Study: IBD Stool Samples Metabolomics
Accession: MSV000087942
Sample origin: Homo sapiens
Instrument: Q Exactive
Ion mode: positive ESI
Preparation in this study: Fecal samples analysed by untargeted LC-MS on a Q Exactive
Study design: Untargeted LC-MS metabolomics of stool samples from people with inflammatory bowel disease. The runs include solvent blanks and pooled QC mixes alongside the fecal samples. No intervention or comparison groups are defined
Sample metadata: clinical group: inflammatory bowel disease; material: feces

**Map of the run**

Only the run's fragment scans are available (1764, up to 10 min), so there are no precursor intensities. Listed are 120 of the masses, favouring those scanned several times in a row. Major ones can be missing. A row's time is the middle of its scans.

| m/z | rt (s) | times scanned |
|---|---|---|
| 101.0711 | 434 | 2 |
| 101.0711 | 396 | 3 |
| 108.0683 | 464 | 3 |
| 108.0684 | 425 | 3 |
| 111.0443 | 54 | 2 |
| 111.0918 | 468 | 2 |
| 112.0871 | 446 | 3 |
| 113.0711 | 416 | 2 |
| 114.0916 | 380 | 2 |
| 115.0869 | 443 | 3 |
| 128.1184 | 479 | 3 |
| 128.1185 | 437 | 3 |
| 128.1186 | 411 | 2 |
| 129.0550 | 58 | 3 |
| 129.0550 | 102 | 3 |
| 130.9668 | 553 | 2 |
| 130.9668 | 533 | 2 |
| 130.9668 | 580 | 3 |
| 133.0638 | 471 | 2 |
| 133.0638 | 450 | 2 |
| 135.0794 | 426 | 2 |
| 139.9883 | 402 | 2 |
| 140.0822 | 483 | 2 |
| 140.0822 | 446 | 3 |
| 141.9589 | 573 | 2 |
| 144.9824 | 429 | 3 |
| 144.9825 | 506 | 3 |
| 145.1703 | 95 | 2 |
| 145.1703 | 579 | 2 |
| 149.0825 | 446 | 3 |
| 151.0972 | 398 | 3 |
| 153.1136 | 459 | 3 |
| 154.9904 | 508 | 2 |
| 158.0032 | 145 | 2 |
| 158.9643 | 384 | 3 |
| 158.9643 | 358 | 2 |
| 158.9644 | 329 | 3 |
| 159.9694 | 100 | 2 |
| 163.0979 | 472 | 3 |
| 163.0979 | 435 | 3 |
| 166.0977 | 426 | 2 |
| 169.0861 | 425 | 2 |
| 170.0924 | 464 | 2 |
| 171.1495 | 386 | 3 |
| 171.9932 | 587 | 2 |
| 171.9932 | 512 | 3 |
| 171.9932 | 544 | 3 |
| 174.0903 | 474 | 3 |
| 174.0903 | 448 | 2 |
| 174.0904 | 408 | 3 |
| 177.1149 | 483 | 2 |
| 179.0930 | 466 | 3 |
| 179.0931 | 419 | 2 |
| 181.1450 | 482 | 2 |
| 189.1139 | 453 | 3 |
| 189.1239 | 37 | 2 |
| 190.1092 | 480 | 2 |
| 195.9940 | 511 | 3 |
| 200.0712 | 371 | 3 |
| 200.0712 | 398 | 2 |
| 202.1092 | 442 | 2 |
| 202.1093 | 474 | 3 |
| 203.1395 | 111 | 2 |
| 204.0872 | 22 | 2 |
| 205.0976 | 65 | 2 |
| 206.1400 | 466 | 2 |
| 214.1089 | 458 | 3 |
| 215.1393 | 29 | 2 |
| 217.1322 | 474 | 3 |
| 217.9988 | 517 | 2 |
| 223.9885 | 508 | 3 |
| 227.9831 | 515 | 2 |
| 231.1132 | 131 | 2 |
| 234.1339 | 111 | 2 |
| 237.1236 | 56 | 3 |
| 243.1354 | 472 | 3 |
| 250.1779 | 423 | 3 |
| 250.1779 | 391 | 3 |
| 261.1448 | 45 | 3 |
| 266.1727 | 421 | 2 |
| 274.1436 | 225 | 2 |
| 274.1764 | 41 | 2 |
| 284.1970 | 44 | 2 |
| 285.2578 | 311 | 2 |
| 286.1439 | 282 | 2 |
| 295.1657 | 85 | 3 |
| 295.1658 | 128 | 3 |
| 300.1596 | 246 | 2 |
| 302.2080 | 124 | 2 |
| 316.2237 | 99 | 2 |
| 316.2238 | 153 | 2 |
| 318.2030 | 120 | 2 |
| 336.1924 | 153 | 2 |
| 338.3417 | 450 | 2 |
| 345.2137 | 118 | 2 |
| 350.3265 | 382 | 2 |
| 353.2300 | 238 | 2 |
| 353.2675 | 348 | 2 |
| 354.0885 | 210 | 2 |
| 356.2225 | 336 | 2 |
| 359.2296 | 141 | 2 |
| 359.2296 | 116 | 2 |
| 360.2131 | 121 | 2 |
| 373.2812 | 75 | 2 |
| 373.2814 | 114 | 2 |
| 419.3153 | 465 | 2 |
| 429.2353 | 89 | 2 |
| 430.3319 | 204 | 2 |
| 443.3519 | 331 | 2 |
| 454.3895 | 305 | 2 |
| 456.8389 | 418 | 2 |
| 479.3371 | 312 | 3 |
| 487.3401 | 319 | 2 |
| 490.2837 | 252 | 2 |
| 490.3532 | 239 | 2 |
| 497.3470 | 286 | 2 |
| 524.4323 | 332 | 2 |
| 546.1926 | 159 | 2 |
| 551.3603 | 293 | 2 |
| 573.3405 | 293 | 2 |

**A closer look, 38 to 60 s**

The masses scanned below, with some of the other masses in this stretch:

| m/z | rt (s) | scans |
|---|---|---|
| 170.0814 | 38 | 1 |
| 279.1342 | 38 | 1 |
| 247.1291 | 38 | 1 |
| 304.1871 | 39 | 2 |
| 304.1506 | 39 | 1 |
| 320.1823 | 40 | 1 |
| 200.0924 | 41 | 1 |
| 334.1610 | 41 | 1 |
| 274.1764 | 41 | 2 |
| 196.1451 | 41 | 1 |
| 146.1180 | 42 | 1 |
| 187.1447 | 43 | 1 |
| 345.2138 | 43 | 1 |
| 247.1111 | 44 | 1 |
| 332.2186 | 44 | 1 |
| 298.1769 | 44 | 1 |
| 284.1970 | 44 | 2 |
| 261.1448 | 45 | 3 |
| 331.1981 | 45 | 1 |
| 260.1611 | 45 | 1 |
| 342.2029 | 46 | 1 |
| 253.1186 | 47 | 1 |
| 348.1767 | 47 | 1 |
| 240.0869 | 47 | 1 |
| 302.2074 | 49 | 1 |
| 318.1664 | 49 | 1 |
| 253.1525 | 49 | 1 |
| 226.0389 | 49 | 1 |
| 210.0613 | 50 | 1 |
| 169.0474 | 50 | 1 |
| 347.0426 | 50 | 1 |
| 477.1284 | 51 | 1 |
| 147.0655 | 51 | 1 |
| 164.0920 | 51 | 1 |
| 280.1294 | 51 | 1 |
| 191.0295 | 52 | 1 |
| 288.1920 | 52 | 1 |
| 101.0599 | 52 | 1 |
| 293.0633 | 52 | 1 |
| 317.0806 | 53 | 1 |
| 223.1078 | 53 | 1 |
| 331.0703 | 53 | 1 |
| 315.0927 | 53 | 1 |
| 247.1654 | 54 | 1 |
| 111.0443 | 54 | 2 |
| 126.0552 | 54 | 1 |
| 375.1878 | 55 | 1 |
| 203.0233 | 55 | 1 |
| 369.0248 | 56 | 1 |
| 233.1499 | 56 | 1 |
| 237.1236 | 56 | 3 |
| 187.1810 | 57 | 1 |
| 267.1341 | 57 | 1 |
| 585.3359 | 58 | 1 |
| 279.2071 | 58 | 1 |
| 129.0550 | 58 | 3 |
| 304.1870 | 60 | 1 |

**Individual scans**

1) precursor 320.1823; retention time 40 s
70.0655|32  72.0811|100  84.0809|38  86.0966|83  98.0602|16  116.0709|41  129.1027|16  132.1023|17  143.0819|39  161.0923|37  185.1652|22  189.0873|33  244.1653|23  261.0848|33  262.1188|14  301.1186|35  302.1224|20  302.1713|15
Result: Likely formula C13H25N3O6 ([M+H]+, ion C13H26N3O6+). Likely class: Carboxylic acids and derivatives.
Chance of each structure for C13H25N3O6 [M+H]+: 11% Ser-Thr-Ile, CCC(C)C(NC(=O)C(NC(=O)C(N)CO)C(C)O)C(=O)O; 9% Ser-Thr-Leu, CC(C)CC(NC(=O)C(NC(=O)C(N)CO)C(C)O)C(=O)O; 80% not listed
Peaks: m/z 302.1713 C13H24N3O5+ (loss of H2O); m/z 244.1653 C11H22N3O3+ (loss of C2H4O3); m/z 189.0873 C7H13N2O4+; m/z 185.1652 C10H21N2O+; m/z 161.0923 C6H13N2O3+; m/z 143.0819 C6H11N2O2+; m/z 132.1023 C6H14NO2+; m/z 129.1027 C6H13N2O+; m/z 116.0709 C5H10NO2+; m/z 98.0602 C5H8NO+; m/z 86.0966 C5H12N+; m/z 84.0809 C5H10N+; m/z 72.0811 C4H10N+; m/z 70.0655 C4H8N+

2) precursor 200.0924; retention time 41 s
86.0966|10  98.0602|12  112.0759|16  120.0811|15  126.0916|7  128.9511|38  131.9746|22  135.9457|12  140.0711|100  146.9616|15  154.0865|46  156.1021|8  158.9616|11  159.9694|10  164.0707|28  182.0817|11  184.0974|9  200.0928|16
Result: Composition C9H14NO4+; not identified further.
Peaks: m/z 200.0928 precursor; m/z 182.0817 C9H12NO3+ (loss of H2O); m/z 164.0707 C9H10NO2+ (loss of 2 H2O); m/z 156.1021 C8H14NO2+ (loss of CO2); m/z 154.0865 C8H12NO2+ (loss of CH2O2); m/z 140.0711 C7H10NO2+ (loss of C2H4O2); m/z 126.0916 C7H12NO+ (loss of C2H2O3); m/z 120.0811 C8H10N+ (loss of CH4O4); m/z 112.0759 C6H10NO+ (loss of C3H4O3); m/z 98.0602 C5H8NO+; m/z 86.0966 C5H12N+

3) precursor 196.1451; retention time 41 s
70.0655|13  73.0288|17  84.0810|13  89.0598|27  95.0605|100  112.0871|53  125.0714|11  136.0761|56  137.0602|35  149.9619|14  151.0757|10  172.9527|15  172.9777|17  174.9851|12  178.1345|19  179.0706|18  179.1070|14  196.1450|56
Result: Likely formula C10H17N3O ([M+H]+, ion C10H18N3O+). Likely class: Fatty Acyls.
Peaks: m/z 196.1450 precursor; m/z 178.1345 C10H16N3+ (loss of H2O); m/z 136.0761 C8H10NO+ (loss of C2H8N2); m/z 125.0714 C6H9N2O+ (loss of C4H9N); m/z 112.0871 C5H10N3+ (loss of C5H8O); m/z 95.0605 C5H7N2+; m/z 84.0810 C5H10N+; m/z 70.0655 C4H8N+

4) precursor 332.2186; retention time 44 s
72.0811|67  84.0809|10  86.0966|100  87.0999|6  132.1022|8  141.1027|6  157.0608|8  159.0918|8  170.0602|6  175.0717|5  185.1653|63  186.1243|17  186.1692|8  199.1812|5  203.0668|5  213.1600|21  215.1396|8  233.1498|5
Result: Likely formula C15H29N3O5 ([M+H]+, ion C15H30N3O5+).
Chance of each structure for C15H29N3O5 [M+H]+: 9% Leu-Val-Thr, CC(C)CC(N)C(=O)NC(C(=O)NC(C(=O)O)C(C)O)C(C)C; 3% Ile-Val-Thr, CCC(C)C(N)C(=O)NC(C(=O)NC(C(=O)O)C(C)O)C(C)C; 88% not listed
Peaks: m/z 233.1498 C10H21N2O4+ (loss of C5H9NO); m/z 215.1396 C10H19N2O3+; m/z 213.1600 C11H21N2O2+; m/z 203.0668 C7H11N2O5+; m/z 199.1812 C11H23N2O+; m/z 186.1243 C8H16N3O2+; m/z 185.1653 C10H21N2O+; m/z 175.0717 C6H11N2O4+; m/z 170.0602 C11H8NO+; m/z 159.0918 C10H11N2+; m/z 157.0608 C6H9N2O3+; m/z 141.1027 C7H13N2O+; m/z 132.1022 C6H14NO2+; m/z 86.0966 C5H12N+; m/z 84.0809 C5H10N+; m/z 72.0811 C4H10N+

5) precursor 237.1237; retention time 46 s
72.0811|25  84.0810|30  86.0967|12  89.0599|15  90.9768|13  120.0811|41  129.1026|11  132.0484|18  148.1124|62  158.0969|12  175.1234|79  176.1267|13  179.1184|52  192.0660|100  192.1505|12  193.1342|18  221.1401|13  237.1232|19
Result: Composition C12H17N2O3+; not identified further.
Chance of each structure for C12H18N2O4 [M+H-H2O]+: 15% pyrraline, NC(CCCCn1c(C=O)ccc1CO)C(=O)O; 85% not listed
Peaks: m/z 237.1232 precursor; m/z 193.1342 C11H17N2O+ (loss of CO2); m/z 192.0660 C10H10NO3+ (loss of C2H7N); m/z 179.1184 C10H15N2O+ (loss of C2H2O2); m/z 175.1234 C11H15N2+ (loss of CH2O3); m/z 158.0969 C11H12N+ (loss of CH5NO3); m/z 148.1124 C10H14N+ (loss of C2H3NO3); m/z 129.1026 C6H13N2O+; m/z 120.0811 C8H10N+; m/z 86.0967 C5H12N+; m/z 84.0810 C5H10N+; m/z 72.0811 C4H10N+

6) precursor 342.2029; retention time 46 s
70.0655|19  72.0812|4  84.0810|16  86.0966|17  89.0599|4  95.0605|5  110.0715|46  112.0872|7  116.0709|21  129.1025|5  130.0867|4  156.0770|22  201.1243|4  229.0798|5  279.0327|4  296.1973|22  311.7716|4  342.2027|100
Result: Composition C16H28N3O5+; not identified further. Another ion of the same compound would help confirm this.
Peaks: m/z 342.2027 precursor; m/z 296.1973 C15H26N3O3+ (loss of CH2O2); m/z 201.1243 C9H17N2O3+; m/z 156.0770 C6H10N3O2+; m/z 130.0867 C6H12NO2+; m/z 129.1025 C6H13N2O+; m/z 116.0709 C5H10NO2+; m/z 112.0872 C5H10N3+; m/z 110.0715 C5H8N3+; m/z 95.0605 C5H7N2+; m/z 89.0599 C4H9O2+; m/z 86.0966 C5H12N+; m/z 84.0810 C5H10N+; m/z 72.0812 C4H10N+; m/z 70.0655 C4H8N+

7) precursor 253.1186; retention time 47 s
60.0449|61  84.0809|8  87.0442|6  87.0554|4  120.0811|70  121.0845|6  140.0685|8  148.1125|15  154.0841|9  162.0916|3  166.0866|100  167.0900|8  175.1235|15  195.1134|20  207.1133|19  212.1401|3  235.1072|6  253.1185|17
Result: Formula C12H16N2O4, ion [M+H]+. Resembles Ser-phe (NC(CO)C(=O)NC(Cc1ccccc1)C(=O)O) but not peak for peak; possibly an isomer.
Peaks: m/z 253.1185 precursor; m/z 235.1072 C12H15N2O3+ (loss of H2O); m/z 207.1133 C11H15N2O2+ (loss of CH2O2); m/z 195.1134 C10H15N2O2+ (loss of C2H2O2); m/z 166.0866 C9H12NO2+ (loss of C3H5NO2); m/z 162.0916 C10H12NO+ (loss of C2H5NO3); m/z 120.0811 C8H10N+; m/z 87.0554 C3H7N2O+; m/z 84.0809 C5H10N+; m/z 60.0449 C2H6NO+

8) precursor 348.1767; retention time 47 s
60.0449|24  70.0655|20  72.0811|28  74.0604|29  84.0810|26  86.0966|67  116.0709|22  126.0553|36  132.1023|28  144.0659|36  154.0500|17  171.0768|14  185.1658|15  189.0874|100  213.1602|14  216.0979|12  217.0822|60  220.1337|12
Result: Likely formula C14H25N3O7 ([M+H]+, ion C14H26N3O7+).
Peaks: m/z 220.1337 C13H18NO2+; m/z 217.0822 C8H13N2O5+; m/z 216.0979 C8H14N3O4+; m/z 213.1602 C11H21N2O2+; m/z 189.0874 C7H13N2O4+; m/z 185.1658 C10H21N2O+; m/z 171.0768 C7H11N2O3+; m/z 154.0500 C7H8NO3+; m/z 144.0659 C6H10NO3+; m/z 132.1023 C6H14NO2+; m/z 126.0553 C6H8NO2+; m/z 116.0709 C5H10NO2+; m/z 86.0966 C5H12N+; m/z 84.0810 C5H10N+; m/z 74.0604 C3H8NO+; m/z 72.0811 C4H10N+; m/z 70.0655 C4H8N+; m/z 60.0449 C2H6NO+

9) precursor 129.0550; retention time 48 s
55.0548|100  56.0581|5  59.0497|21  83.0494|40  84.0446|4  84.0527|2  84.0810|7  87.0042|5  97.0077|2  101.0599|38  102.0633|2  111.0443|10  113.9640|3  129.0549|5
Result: Composition C6H9O3+; not identified further. Likely class: Lactones. Possibly formed in the source.
Peaks: m/z 129.0549 precursor; m/z 111.0443 C6H7O2+ (loss of H2O); m/z 101.0599 C5H9O2+ (loss of CO); m/z 83.0494 C5H7O+ (loss of CH2O2); m/z 59.0497 C3H7O+ (loss of C3H2O2); m/z 55.0548 C4H7+ (loss of C2H2O3)

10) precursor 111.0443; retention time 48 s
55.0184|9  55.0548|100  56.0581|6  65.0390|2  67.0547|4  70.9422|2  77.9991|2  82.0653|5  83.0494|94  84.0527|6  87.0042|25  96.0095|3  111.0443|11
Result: Composition C6H7O2+; not identified further. Possibly formed in the source.
Peaks: m/z 111.0443 precursor; m/z 83.0494 C5H7O+ (loss of CO); m/z 55.0548 C4H7+ (loss of C2O2); m/z 55.0184 C3H3O+ (loss of C3H4O)

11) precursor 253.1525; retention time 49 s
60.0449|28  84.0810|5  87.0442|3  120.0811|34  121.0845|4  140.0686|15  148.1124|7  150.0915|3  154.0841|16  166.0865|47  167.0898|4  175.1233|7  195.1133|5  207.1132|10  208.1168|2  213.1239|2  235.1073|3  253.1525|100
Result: Likely formula C11H22N2O3 ([M+Na]+, ion C11H22N2NaO3+). Likely class: Carboxylic acids and derivatives.
Chance of each structure for C11H22N2O3 [M+Na]+: 5% ValylIsoleucine, CCC(C)C(NC(=O)C(N)C(C)C)C(=O)O; 4% Valylleucine, CC(C)CC(NC(=O)C(N)C(C)C)C(=O)O; 3% H-Ile-Val-OH, CCC(C)C(N)C(=O)NC(C(=O)O)C(C)C; 3% Leucylvaline, CC(C)CC(N)C(=O)NC(C(=O)O)C(C)C; 85% not listed
Peaks: m/z 253.1525 precursor; m/z 175.1233 C11H15N2+; m/z 166.0865 C9H12NO2+; m/z 154.0841 C6H13NNaO2+ (loss of C5H9NO); m/z 150.0915 C9H12NO+; m/z 148.1124 C10H14N+; m/z 140.0686 C5H11NNaO2+; m/z 120.0811 C8H10N+; m/z 87.0442 C4H7O2+; m/z 84.0810 C5H10N+; m/z 60.0449 C2H6NO+

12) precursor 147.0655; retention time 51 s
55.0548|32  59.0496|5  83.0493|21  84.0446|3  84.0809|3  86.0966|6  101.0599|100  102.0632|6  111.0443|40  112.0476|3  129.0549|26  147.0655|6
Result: [M+H]+ of adipic acid (C6H10O4); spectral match. OC(=O)CCCCC(=O)O. Class: Fatty Acyls.
Peaks: m/z 147.0655 precursor; m/z 129.0549 C6H9O3+ (loss of H2O); m/z 111.0443 C6H7O2+ (loss of 2 H2O); m/z 101.0599 C5H9O2+ (loss of CH2O2); m/z 83.0493 C5H7O+ (loss of CH2O2 + H2O); m/z 59.0496 C3H7O+ (loss of C3H4O3); m/z 55.0548 C4H7+ (loss of C2H4O4)

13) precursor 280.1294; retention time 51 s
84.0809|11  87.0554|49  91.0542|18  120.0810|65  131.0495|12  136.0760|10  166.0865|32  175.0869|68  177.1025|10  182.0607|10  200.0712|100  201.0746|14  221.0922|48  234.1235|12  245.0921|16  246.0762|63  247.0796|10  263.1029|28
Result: Putatively asparaginyl-phenylalanine (C13H17N3O4, [M+H]+): NC(=O)CC(N)C(=O)NC(Cc1ccccc1)C(=O)O. Compound class: Carboxylic acids and derivatives.
Peaks: m/z 263.1029 C13H15N2O4+ (loss of NH3); m/z 245.0921 C13H13N2O3+ (loss of H2O + NH3); m/z 234.1235 C12H16N3O2+ (loss of CH2O2); m/z 221.0922 C11H13N2O3+ from *C(N)C(=O)NC(Cc1ccccc1)C(=O)O; m/z 200.0712 C12H10NO2+; m/z 182.0607 C12H8NO+; m/z 177.1025 C10H13N2O+; m/z 175.0869 C10H11N2O+; m/z 166.0865 C9H12NO2+ from *NC(Cc1ccccc1)C(=O)O; m/z 131.0495 C9H7O+; m/z 120.0810 C8H10N+ phenylalanine immonium; m/z 91.0542 C7H7+ benzyl/tropylium; m/z 87.0554 C3H7N2O+; m/z 84.0809 C5H10N+

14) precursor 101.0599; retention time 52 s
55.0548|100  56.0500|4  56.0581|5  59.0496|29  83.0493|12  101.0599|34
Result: Composition C5H9O2+; not identified further. Likely class: Lactones. Possibly formed in the source.
Peaks: m/z 101.0599 precursor; m/z 83.0493 C5H7O+ (loss of H2O); m/z 59.0496 C3H7O+ (loss of C2H2O); m/z 55.0548 C4H7+ (loss of CH2O2)

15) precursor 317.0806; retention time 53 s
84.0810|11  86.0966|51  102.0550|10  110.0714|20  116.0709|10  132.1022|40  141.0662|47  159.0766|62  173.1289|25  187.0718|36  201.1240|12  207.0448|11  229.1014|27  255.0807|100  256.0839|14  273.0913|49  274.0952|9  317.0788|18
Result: Ion formula probably C12H17N2O6S+. Another ion of the same compound would help confirm this.
Peaks: m/z 317.0788 precursor; m/z 273.0913 C11H17N2O4S+ (loss of CO2); m/z 255.0807 C11H15N2O3S+ (loss of CH2O3); m/z 229.1014 C10H17N2O2S+ (loss of C2O4); m/z 207.0448 C6H11N2O4S+; m/z 201.1240 C9H17N2O3+; m/z 187.0718 C7H11N2O4+; m/z 159.0766 C6H11N2O3+; m/z 141.0662 C6H9N2O2+; m/z 132.1022 C6H14NO2+; m/z 116.0709 C5H10NO2+; m/z 102.0550 C4H8NO2+; m/z 86.0966 C5H12N+; m/z 84.0810 C5H10N+

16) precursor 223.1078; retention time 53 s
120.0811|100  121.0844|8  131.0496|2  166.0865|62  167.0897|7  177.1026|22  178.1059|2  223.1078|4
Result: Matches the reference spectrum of Glycyl-L-phenylalanine. Formula C11H14N2O3, ion [M+H]+, structure O=C(O)C(Cc1ccccc1)NC(=O)CN. Belongs to Organic acids and derivatives > Carboxylic acids and derivatives.
Peaks: m/z 223.1078 precursor; m/z 177.1026 C10H13N2O+ (loss of CH2O2); m/z 166.0865 C9H12NO2+ from *NC(Cc1ccccc1)C(=O)O; m/z 131.0496 C9H7O+ (loss of C2H8N2O2); m/z 120.0811 C8H10N+ phenylalanine immonium

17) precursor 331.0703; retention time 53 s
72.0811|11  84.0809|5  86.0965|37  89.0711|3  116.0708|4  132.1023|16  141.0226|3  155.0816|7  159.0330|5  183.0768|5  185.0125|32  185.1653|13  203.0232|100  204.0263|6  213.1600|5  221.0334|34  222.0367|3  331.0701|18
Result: Mass differences fit C6H10O4 to 185.0125. Low-mass fragments fit 155.0816 C7H11N2O2+, 86.0965 C5H12N+, 72.0811 C4H10N+. Often a marker: 86.0965 (leucine or isoleucine immonium); isomers are possible. No formula scored well. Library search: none.

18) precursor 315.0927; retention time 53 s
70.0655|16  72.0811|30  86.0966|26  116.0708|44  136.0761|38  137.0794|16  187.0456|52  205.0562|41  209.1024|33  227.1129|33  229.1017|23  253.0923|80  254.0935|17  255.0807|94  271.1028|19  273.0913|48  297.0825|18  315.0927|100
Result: Mass differences fit H2O to 297.0825, CO2 to 271.1028. Low-mass fragments fit 136.0761 C8H10NO+, 116.0708 C5H10NO2+, 86.0966 C5H12N+, 72.0811 C4H10N+, 70.0655 C4H8N+. Often a marker: 136.0761 (tyrosine immonium), 86.0966 (leucine or isoleucine immonium), 70.0655 (proline immonium); isomers are possible. No formula scored well. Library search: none.

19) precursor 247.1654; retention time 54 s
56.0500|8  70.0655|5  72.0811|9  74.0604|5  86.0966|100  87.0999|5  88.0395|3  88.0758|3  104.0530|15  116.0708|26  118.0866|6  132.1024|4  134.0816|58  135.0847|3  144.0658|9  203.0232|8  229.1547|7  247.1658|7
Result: Composition C11H23N2O4+; not identified further. Likely class: Carboxylic acids and derivatives.
Peaks: m/z 247.1658 precursor; m/z 229.1547 C11H21N2O3+ (loss of H2O); m/z 144.0658 C6H10NO3+; m/z 134.0816 C5H12NO3+; m/z 132.1024 C6H14NO2+; m/z 118.0866 C5H12NO2+; m/z 116.0708 C5H10NO2+; m/z 86.0966 C5H12N+; m/z 74.0604 C3H8NO+; m/z 72.0811 C4H10N+; m/z 70.0655 C4H8N+; m/z 56.0500 C3H6N+

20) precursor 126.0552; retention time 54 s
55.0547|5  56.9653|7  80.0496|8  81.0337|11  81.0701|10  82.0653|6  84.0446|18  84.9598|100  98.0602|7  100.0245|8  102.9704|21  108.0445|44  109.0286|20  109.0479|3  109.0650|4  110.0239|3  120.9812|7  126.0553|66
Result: Likely formula C6H7NO2 ([M+H]+, ion C6H8NO2+).

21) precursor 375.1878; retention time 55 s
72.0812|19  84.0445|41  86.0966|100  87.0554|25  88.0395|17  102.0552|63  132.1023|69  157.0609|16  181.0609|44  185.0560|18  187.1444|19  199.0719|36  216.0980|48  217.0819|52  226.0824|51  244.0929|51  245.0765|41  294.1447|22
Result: Likely formula C15H26N4O7 ([M+H]+, ion C15H27N4O7+).
Chance of each structure for C15H26N4O7 [M+H]+: 9% Asn-Glu-Ile, CCC(C)C(NC(=O)C(CCC(=O)O)NC(=O)C(N)CC(N)=O)C(=O)O; 6% Asn-Glu-Leu, CC(C)CC(NC(=O)C(CCC(=O)O)NC(=O)C(N)CC(N)=O)C(=O)O; 85% not listed
Peaks: m/z 294.1447 C14H20N3O4+; m/z 245.0765 C9H13N2O6+; m/z 244.0929 C9H14N3O5+; m/z 226.0824 C9H12N3O4+; m/z 217.0819 C8H13N2O5+; m/z 216.0980 C8H14N3O4+; m/z 199.0719 C8H11N2O4+; m/z 187.1444 C9H19N2O2+; m/z 185.0560 C7H9N2O4+; m/z 181.0609 C8H9N2O3+; m/z 157.0609 C6H9N2O3+; m/z 132.1023 C6H14NO2+; m/z 102.0552 C4H8NO2+; m/z 88.0395 C3H6NO2+; m/z 87.0554 C3H7N2O+; m/z 86.0966 C5H12N+; m/z 84.0445 C4H6NO+; m/z 72.0812 C4H10N+

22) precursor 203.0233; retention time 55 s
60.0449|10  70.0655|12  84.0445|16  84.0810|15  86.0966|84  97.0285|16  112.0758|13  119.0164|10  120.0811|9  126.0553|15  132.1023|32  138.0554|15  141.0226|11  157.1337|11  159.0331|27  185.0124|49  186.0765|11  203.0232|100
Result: Mass differences fit H2O to 185.0124, CO2 to 159.0331. Low-mass fragments fit 138.0554 C7H8NO2+, 126.0553 C6H8NO2+, 97.0285 C5H5O2+, 84.0445 C4H6NO+, 70.0655 C4H8N+, 60.0449 C2H6NO+. Often a marker: 84.0445 (glutamate or glutamine fragment); isomers are possible. No formula scored well. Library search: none.

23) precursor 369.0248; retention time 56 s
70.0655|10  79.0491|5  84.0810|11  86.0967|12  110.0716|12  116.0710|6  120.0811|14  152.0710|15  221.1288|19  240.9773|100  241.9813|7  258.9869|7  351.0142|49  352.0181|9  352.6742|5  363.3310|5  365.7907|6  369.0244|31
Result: Mass differences fit H2O to 351.0142. Ranked ion formulas (unconfirmed): C15H15BrFN2O3+ 0.57. Top candidate: [M+H]+ of C15H14BrFN2O3. If C15H15BrFN2O3+: peaks explained: 351.0142 C15H13BrFN2O2+, 258.9869 C12H8BrN2+, 240.9773 C9H7BrFN2+, 152.0710 C8H10NO2+, 120.0811 C8H10N+, 116.0710 C5H10NO2+, 86.0967 C5H12N+, 84.0810 C5H10N+, 70.0655 C4H8N+. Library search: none.

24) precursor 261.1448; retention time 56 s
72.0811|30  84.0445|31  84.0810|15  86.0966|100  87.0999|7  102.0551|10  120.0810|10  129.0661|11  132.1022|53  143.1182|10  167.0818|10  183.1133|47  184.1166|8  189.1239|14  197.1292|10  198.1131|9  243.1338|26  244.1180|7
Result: Likely formula C11H20N2O5 ([M+H]+, ion C11H21N2O5+).
Chance of each structure for C11H20N2O5 [M+H]+: 6% Glu-Leu, CC(C)CC(NC(=O)C(N)CCC(=O)O)C(=O)O; 4% gamma-Glutamylleucine, CC(C)CC(NC(=O)CCC(N)C(=O)O)C(=O)O; 3% glutamylisoleucine, CCC(C)C(NC(=O)C(N)CCC(=O)O)C(=O)O; 87% not listed
Peaks: m/z 244.1180 C11H18NO5+ (loss of NH3); m/z 243.1338 C11H19N2O4+ (loss of H2O); m/z 198.1131 C10H16NO3+ (loss of CH5NO2); m/z 197.1292 C10H17N2O2+ (loss of CH2O2 + H2O); m/z 189.1239 C8H17N2O3+ (loss of C3H4O2); m/z 183.1133 C9H15N2O2+ (loss of C2H6O3); m/z 167.0818 C8H11N2O2+; m/z 143.1182 C7H15N2O+; m/z 132.1022 C6H14NO2+; m/z 129.0661 C5H9N2O2+; m/z 120.0810 C8H10N+; m/z 102.0551 C4H8NO2+; m/z 86.0966 C5H12N+; m/z 84.0810 C5H10N+; m/z 84.0445 C4H6NO+; m/z 72.0811 C4H10N+

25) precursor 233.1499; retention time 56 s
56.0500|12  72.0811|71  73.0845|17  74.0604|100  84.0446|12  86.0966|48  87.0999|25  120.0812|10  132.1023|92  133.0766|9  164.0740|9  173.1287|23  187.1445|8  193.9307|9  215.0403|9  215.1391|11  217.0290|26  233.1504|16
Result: Composition C10H21N2O4+; not identified further. Likely class: Carboxylic acids and derivatives.
Peaks: m/z 233.1504 precursor; m/z 215.1391 C10H19N2O3+ (loss of H2O); m/z 187.1445 C9H19N2O2+ (loss of CH2O2); m/z 173.1287 C8H17N2O2+ (loss of C2H4O2); m/z 133.0766 C8H9N2+; m/z 132.1023 C6H14NO2+; m/z 120.0812 C8H10N+; m/z 86.0966 C5H12N+; m/z 84.0446 C4H6NO+; m/z 74.0604 C3H8NO+; m/z 72.0811 C4H10N+; m/z 56.0500 C3H6N+

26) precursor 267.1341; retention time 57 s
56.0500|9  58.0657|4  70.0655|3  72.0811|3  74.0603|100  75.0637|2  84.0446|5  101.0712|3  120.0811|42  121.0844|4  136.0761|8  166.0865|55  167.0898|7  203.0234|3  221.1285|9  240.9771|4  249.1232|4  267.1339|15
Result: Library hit: H-Thr-Phe-OH; C13H18N2O4; [M+H]+; CC(O)C(N)C(=O)NC(Cc1ccccc1)C(=O)O. Isomers are not excluded. Compound class: Carboxylic acids and derivatives.
Peaks: m/z 267.1339 precursor; m/z 249.1232 C13H17N2O3+ (loss of H2O); m/z 221.1285 C12H17N2O2+ (loss of CH2O2); m/z 166.0865 C9H12NO2+ from *NC(Cc1ccccc1)C(=O)O; m/z 136.0761 C8H10NO+; m/z 120.0811 C8H10N+ phenylalanine immonium; m/z 101.0712 C4H9N2O+; m/z 84.0446 C4H6NO+; m/z 74.0603 C3H8NO+; m/z 72.0811 C4H10N+; m/z 70.0655 C4H8N+; m/z 58.0657 C3H8N+; m/z 56.0500 C3H6N+

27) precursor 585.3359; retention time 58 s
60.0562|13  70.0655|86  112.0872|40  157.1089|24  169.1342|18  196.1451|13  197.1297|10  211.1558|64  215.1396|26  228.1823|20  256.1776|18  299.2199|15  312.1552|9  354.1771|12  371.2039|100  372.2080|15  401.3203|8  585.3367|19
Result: Likely formula C25H44N8O8 ([M+H]+, ion C25H45N8O8+). Likely class: Polypeptides.
Chance of each structure for C25H44N8O8 [M+H]+: 16% CC(C)C(NC(=O)C1CCCN1C(=O)C(CC(=O)O)NC(=O)C(NC(=O)C(N)CCCNC(=N)N)C(C)C)C(=O)O (in silico); 84% not listed
Peaks: m/z 585.3367 precursor; m/z 371.2039 C15H27N6O5+; m/z 354.1771 C15H24N5O5+; m/z 312.1552 C14H22N3O5+; m/z 299.2199 C13H27N6O2+; m/z 256.1776 C11H22N5O2+; m/z 228.1823 C10H22N5O+; m/z 215.1396 C10H19N2O3+; m/z 211.1558 C10H19N4O+; m/z 197.1297 C10H17N2O2+; m/z 196.1451 C10H18N3O+; m/z 169.1342 C9H17N2O+; m/z 157.1089 C6H13N4O+; m/z 112.0872 C5H10N3+; m/z 70.0655 C4H8N+

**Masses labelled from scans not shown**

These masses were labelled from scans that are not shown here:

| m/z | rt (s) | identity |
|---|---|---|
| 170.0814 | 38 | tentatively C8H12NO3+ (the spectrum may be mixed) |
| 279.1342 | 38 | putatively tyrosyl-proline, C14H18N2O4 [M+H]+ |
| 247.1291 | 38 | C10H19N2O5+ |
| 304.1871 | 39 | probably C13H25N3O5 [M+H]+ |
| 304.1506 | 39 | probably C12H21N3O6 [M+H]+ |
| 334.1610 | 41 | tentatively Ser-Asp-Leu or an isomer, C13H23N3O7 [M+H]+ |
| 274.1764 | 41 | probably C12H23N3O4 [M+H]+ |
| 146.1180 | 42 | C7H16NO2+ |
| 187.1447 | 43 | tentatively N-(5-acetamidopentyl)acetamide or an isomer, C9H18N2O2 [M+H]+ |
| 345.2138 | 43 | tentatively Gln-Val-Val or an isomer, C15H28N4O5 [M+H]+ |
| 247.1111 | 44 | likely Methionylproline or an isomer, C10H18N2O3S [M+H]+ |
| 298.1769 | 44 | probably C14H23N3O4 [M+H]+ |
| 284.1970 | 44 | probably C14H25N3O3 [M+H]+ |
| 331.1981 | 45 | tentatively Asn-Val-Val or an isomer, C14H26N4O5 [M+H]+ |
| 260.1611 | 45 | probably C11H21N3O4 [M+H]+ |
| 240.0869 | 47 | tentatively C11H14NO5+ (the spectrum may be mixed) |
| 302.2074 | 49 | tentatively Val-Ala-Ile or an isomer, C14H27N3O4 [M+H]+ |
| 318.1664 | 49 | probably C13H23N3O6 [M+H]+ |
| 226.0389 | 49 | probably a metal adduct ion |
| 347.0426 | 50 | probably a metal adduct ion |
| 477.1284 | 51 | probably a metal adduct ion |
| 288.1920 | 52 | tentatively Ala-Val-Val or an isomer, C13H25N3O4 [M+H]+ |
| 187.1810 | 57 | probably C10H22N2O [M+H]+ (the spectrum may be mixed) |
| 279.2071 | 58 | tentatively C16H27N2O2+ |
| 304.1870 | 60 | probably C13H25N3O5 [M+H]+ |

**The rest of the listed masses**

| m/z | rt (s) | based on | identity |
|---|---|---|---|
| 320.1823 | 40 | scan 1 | probably C13H25N3O6 [M+H]+ |
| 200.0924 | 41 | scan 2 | C9H14NO4+ |
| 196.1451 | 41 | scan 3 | probably C10H17N3O [M+H]+ |
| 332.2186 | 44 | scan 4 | probably C15H29N3O5 [M+H]+ |
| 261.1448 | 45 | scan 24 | probably C11H20N2O5 [M+H]+ |
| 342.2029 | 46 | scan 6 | probably C16H28N3O5+ |
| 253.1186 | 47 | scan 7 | tentatively Ser-phe or an isomer, C12H16N2O4 [M+H]+ |
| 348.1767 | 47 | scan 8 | probably C14H25N3O7 [M+H]+ |
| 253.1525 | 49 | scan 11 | probably C11H22N2O3 [M+Na]+ |
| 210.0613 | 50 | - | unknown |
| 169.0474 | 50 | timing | probably [M+Na]+ of the molecule that gives 147.0655 (putatively adipic acid) |
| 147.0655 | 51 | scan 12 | putatively adipic acid, C6H10O4 [M+H]+ |
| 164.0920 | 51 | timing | probably [M+NH4]+ of the molecule that gives 147.0655 (putatively adipic acid) |
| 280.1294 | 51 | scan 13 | putatively asparaginyl-phenylalanine, C13H17N3O4 [M+H]+ |
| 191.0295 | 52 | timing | probably [M+2Na-H]+ of the molecule that gives 147.0655 (putatively adipic acid) |
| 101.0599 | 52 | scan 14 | C5H9O2+ |
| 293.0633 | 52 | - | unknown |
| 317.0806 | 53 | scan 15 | tentatively C12H17N2O6S+ |
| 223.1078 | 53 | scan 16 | putatively Glycyl-L-phenylalanine, C11H14N2O3 [M+H]+ |
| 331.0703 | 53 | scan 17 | unknown |
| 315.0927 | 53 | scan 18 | unknown |
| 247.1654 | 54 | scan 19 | C11H23N2O4+ |
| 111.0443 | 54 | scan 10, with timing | probably [M+H-2H2O]+ of the molecule that gives 147.0655 (putatively adipic acid) |
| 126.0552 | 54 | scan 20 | probably C6H7NO2 [M+H]+ |
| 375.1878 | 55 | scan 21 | probably C15H26N4O7 [M+H]+ |
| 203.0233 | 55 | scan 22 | unknown |
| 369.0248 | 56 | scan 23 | unknown |
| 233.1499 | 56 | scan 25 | C10H21N2O4+ |
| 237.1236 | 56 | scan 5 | C12H17N2O3+ |
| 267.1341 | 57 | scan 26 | putatively H-Thr-Phe-OH, C13H18N2O4 [M+H]+ |
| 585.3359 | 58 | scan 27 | probably C25H44N8O8 [M+H]+ |
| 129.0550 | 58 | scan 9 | C6H9O3+ |

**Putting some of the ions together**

- At 51 s, 5 masses probably come from one molecule, putatively adipic acid (C6H10O4): 147.0655 [M+H]+, 169.0474 [M+Na]+, 164.0920 [M+NH4]+, 111.0443 [M+H-2H2O]+ and 191.0295 [M+2Na-H]+.